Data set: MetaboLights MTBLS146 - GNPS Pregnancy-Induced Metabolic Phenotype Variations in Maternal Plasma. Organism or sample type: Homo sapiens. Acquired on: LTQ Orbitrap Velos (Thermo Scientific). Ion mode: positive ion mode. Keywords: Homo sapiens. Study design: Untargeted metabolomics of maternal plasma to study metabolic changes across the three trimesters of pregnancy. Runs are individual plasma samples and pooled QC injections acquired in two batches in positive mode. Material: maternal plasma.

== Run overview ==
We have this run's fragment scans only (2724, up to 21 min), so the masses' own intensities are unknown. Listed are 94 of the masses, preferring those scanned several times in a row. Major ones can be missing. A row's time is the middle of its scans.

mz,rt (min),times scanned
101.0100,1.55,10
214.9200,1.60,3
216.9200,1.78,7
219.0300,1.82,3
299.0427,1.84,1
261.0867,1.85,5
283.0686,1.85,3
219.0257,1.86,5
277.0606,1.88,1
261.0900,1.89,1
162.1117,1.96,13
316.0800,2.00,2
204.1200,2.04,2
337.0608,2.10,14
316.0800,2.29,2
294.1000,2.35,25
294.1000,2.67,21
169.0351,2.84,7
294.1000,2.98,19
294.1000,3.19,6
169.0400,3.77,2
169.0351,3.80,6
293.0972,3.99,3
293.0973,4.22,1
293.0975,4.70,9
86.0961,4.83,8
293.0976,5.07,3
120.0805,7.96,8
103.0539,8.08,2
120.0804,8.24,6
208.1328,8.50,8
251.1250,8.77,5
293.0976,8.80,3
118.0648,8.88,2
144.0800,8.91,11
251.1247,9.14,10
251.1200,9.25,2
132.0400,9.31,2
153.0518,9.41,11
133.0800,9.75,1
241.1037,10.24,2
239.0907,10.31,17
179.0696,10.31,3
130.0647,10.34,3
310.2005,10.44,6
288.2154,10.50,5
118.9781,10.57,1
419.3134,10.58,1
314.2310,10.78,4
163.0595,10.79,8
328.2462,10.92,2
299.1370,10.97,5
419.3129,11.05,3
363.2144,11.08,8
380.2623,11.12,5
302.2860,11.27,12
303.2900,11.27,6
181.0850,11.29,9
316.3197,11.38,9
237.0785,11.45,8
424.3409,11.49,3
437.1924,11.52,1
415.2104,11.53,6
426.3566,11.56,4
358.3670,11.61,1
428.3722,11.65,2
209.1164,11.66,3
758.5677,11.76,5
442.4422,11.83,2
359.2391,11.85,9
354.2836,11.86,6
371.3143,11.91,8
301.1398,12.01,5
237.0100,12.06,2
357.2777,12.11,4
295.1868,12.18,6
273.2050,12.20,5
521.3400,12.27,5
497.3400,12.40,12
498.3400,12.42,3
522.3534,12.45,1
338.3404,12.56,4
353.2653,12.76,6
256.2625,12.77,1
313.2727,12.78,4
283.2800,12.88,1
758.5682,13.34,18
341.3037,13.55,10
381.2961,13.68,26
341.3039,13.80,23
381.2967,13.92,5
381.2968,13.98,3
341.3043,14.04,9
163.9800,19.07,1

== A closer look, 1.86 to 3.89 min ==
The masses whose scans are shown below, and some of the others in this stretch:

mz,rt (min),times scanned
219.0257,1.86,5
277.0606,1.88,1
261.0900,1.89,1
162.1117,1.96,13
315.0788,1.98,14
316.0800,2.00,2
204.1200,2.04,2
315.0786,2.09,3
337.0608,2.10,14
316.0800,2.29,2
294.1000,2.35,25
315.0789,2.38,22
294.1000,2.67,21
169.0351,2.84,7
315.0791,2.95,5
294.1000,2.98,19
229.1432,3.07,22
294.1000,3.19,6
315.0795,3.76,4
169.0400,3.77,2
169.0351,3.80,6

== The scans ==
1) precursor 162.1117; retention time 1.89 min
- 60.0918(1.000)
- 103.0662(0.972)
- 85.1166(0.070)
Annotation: Ion formula probably C7H16NO3+. A better scan would help confirm this. Some main peaks are unassigned, so the spectrum may be mixed.

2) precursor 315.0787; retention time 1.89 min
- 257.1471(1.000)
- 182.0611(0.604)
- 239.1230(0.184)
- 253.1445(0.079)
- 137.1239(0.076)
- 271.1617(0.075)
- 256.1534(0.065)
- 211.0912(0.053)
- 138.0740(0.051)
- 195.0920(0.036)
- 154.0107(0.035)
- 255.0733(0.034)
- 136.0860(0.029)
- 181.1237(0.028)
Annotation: Ion formula probably C10H16N2NaO8+. A better scan would help confirm this. Some main peaks are unassigned, so the spectrum may be mixed.

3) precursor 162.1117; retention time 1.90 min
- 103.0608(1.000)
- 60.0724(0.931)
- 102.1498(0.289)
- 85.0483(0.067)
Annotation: Ion formula probably C7H16NO3+. A better scan would help confirm this. Some main peaks are unassigned, so the spectrum may be mixed.

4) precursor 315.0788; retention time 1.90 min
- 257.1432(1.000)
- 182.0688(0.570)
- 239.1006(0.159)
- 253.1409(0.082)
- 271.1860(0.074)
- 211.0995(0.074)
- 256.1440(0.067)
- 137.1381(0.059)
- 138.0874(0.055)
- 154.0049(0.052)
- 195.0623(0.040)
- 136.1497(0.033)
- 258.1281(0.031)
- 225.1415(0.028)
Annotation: Ion formula probably C10H16N2NaO8+. A better scan would help confirm this. Some main peaks are unassigned, so the spectrum may be mixed.

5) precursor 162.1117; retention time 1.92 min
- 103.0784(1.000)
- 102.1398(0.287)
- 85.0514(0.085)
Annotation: Ion formula probably C7H16NO3+. A better scan would help confirm this. Some main peaks are unassigned, so the spectrum may be mixed.

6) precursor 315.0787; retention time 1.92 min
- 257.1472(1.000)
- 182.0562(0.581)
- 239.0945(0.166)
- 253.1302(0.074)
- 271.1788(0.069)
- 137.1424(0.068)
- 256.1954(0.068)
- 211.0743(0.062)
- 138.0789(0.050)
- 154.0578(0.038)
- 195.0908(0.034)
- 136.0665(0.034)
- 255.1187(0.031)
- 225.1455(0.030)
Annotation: Ion formula probably C10H16N2NaO8+. A better scan would help confirm this. Some main peaks are unassigned, so the spectrum may be mixed.

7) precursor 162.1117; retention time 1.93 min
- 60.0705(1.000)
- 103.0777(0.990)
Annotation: Ion formula probably C7H16NO3+. A better scan would help confirm this. Some main peaks are unassigned, so the spectrum may be mixed.

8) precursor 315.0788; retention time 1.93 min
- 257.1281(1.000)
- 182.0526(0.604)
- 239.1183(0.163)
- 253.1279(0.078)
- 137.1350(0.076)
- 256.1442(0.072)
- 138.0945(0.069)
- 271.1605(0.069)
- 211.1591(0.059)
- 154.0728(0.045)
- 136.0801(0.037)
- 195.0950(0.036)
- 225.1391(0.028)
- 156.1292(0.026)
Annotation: The ion is C10H16N2NaO8+. A better scan would help confirm this. Some main peaks are unassigned, so the spectrum may be mixed.

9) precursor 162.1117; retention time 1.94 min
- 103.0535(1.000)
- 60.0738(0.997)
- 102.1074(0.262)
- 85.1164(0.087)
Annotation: Ion formula probably C7H16NO3+. A better scan would help confirm this. Some main peaks are unassigned, so the spectrum may be mixed.

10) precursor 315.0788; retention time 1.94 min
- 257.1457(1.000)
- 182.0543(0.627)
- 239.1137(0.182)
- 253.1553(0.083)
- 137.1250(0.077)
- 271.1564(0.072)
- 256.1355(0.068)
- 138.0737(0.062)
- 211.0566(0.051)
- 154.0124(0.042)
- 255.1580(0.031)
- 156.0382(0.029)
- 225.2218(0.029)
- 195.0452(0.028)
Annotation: Ion formula probably C10H16N2NaO8+. A better scan would help confirm this. Some main peaks are unassigned, so the spectrum may be mixed.

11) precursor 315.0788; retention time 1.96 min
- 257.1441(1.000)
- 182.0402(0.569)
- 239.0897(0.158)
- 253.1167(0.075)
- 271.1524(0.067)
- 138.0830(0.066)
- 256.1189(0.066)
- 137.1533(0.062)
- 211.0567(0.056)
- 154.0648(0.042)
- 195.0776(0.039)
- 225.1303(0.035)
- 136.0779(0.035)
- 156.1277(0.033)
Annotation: Ion formula probably C10H16N2NaO8+. A better scan would help confirm this. Some main peaks are unassigned, so the spectrum may be mixed.

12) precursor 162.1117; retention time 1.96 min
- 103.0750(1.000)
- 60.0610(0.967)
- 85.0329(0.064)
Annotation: Ion formula probably C7H16NO3+.
Assigned peaks:
103.0750 C5H11O2+ (C2H5NO lost)

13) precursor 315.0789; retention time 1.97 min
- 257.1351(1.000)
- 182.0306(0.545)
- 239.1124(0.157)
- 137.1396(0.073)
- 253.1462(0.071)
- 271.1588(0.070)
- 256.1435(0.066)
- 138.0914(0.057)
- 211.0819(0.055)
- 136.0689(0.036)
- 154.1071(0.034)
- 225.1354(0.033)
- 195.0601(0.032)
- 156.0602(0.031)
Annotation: Ion formula probably C10H16N2NaO8+. A better scan would help confirm this. Some main peaks are unassigned, so the spectrum may be mixed.

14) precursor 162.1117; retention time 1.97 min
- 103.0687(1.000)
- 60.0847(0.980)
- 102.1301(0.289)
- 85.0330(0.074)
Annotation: Ion formula probably C7H16NO3+. A better scan would help confirm this. Some main peaks are unassigned, so the spectrum may be mixed.

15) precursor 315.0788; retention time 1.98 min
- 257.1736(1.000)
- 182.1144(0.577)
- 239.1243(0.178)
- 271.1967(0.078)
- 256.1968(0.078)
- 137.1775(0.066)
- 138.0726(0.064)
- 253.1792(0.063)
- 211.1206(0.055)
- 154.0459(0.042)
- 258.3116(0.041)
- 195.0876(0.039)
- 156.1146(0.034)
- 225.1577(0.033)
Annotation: Ion formula probably C10H16N2NaO8+. A better scan would help confirm this. Some main peaks are unassigned, so the spectrum may be mixed.

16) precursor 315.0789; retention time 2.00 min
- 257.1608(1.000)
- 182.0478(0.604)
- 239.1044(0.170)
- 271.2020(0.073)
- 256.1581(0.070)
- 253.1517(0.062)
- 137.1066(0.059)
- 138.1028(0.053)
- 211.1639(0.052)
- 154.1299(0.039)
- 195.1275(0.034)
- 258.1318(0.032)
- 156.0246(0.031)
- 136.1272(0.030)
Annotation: The ion is C10H16N2NaO8+. A better scan would help confirm this. Some main peaks are unassigned, so the spectrum may be mixed.

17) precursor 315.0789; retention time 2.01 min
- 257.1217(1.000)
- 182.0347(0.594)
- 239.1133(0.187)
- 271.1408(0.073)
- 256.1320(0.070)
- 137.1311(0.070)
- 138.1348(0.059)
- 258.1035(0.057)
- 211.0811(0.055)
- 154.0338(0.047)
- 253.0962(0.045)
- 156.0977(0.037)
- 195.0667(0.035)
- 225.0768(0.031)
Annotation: Ion formula probably C10H16N2NaO8+. A better scan would help confirm this. Some main peaks are unassigned, so the spectrum may be mixed.

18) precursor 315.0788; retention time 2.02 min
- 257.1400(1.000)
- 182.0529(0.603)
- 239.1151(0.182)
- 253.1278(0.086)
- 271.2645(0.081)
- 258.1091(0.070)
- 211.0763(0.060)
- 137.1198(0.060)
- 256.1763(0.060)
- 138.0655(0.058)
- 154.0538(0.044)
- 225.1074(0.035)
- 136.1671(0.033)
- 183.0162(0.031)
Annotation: The ion is C10H16N2NaO8+. A better scan would help confirm this. Some main peaks are unassigned, so the spectrum may be mixed.

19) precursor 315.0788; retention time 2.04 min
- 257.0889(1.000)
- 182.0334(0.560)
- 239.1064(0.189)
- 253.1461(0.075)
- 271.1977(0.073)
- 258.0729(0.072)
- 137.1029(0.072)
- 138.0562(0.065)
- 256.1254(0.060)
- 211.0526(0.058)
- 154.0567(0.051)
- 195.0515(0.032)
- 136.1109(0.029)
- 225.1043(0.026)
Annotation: [M+Na]+ of C10H16N2O8, probably EDTA, O=C(O)CN(CCN(CC(=O)O)CC(=O)O)CC(=O)O. A better scan would help confirm this.
Assigned peaks:
138.0562 C7H8NO2+
Possible structures for C10H16N2O8 [M+Na]+ (probability):
EDTA, O=C(O)CN(CCN(CC(=O)O)CC(=O)O)CC(=O)O 0.82
other 0.18

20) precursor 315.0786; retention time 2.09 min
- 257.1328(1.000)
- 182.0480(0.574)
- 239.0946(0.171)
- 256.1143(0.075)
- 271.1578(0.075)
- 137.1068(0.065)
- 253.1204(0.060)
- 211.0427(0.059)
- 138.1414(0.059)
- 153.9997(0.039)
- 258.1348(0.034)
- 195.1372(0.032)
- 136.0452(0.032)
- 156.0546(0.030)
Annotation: Ion formula probably C10H16N2NaO8+. A better scan would help confirm this. Some main peaks are unassigned, so the spectrum may be mixed.

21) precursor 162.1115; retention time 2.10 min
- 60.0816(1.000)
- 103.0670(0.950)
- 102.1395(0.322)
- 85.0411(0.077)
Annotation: Ion formula probably C7H16NO3+. A better scan would help confirm this. Some main peaks are unassigned, so the spectrum may be mixed.

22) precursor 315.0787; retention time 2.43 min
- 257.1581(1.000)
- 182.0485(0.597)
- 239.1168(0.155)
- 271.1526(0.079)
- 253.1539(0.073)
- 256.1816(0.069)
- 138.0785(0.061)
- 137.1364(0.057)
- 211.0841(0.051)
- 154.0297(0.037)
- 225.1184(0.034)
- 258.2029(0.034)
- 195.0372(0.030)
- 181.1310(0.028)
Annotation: Ion formula probably C10H16N2NaO8+. A better scan would help confirm this. Some main peaks are unassigned, so the spectrum may be mixed.

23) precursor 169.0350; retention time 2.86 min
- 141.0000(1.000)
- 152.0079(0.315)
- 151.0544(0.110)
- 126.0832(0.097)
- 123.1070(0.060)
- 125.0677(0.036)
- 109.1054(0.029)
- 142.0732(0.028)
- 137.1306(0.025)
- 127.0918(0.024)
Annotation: Ion formula probably C5H5N4O3+. A better scan would help confirm this. Some main peaks are unassigned, so the spectrum may be mixed.

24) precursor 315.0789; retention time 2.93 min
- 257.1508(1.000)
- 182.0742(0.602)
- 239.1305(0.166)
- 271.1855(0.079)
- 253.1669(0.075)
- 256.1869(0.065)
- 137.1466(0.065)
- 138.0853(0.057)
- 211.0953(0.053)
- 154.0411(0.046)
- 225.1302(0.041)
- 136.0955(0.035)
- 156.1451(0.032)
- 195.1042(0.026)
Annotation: Ion formula probably C10H16N2NaO8+. A better scan would help confirm this. Some main peaks are unassigned, so the spectrum may be mixed.

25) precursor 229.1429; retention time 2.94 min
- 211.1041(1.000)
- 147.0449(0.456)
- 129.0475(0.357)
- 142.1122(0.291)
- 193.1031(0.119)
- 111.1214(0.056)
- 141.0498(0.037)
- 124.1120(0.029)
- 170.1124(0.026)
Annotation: The ion is C12H21O4+. A better scan would help confirm this. Some main peaks are unassigned, so the spectrum may be mixed.

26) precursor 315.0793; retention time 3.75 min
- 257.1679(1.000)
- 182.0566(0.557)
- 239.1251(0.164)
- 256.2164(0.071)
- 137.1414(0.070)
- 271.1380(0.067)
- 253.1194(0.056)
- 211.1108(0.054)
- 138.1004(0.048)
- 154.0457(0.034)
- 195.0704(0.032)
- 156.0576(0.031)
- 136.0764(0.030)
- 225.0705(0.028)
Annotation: The ion is C10H16N2NaO8+. A better scan would help confirm this. Some main peaks are unassigned, so the spectrum may be mixed.

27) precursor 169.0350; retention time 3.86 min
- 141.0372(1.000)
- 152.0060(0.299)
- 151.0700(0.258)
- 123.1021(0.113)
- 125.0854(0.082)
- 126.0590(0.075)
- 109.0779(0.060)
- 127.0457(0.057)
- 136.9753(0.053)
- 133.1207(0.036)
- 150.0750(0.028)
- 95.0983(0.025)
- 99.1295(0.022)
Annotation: Ion formula probably C5H5N4O3+. A better scan would help confirm this.

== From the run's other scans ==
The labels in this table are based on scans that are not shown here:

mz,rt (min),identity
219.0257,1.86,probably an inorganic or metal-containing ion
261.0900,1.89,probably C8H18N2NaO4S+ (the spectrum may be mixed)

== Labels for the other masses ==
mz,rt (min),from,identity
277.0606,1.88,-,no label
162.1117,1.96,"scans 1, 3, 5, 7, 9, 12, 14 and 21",tentatively C7H16NO3+ (the spectrum may be mixed)
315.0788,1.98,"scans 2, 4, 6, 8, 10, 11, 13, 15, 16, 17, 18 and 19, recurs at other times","likely EDTA, C10H16N2O8 [M+Na]+, usually a lab contaminant (perhaps background, or a peak's tail)"
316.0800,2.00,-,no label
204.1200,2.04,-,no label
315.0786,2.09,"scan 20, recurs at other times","tentatively C10H16N2NaO8+ (the spectrum may be mixed) (perhaps background, or a peak's tail)"
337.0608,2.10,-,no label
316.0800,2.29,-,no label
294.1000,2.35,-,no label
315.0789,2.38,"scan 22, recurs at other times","tentatively C10H16N2NaO8+ (the spectrum may be mixed) (perhaps background, or a peak's tail)"
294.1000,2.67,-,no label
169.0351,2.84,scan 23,tentatively C5H5N4O3+ (the spectrum may be mixed)
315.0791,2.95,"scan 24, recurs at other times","tentatively C10H16N2NaO8+ (the spectrum may be mixed) (perhaps background, or a peak's tail)"
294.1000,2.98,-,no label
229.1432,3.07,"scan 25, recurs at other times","probably C12H21O4+ (the spectrum may be mixed) (perhaps background, or a peak's tail)"
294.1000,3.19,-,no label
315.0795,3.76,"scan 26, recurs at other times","probably C10H16N2NaO8+ (the spectrum may be mixed) (perhaps background, or a peak's tail)"
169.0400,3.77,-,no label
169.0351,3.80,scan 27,tentatively C5H5N4O3+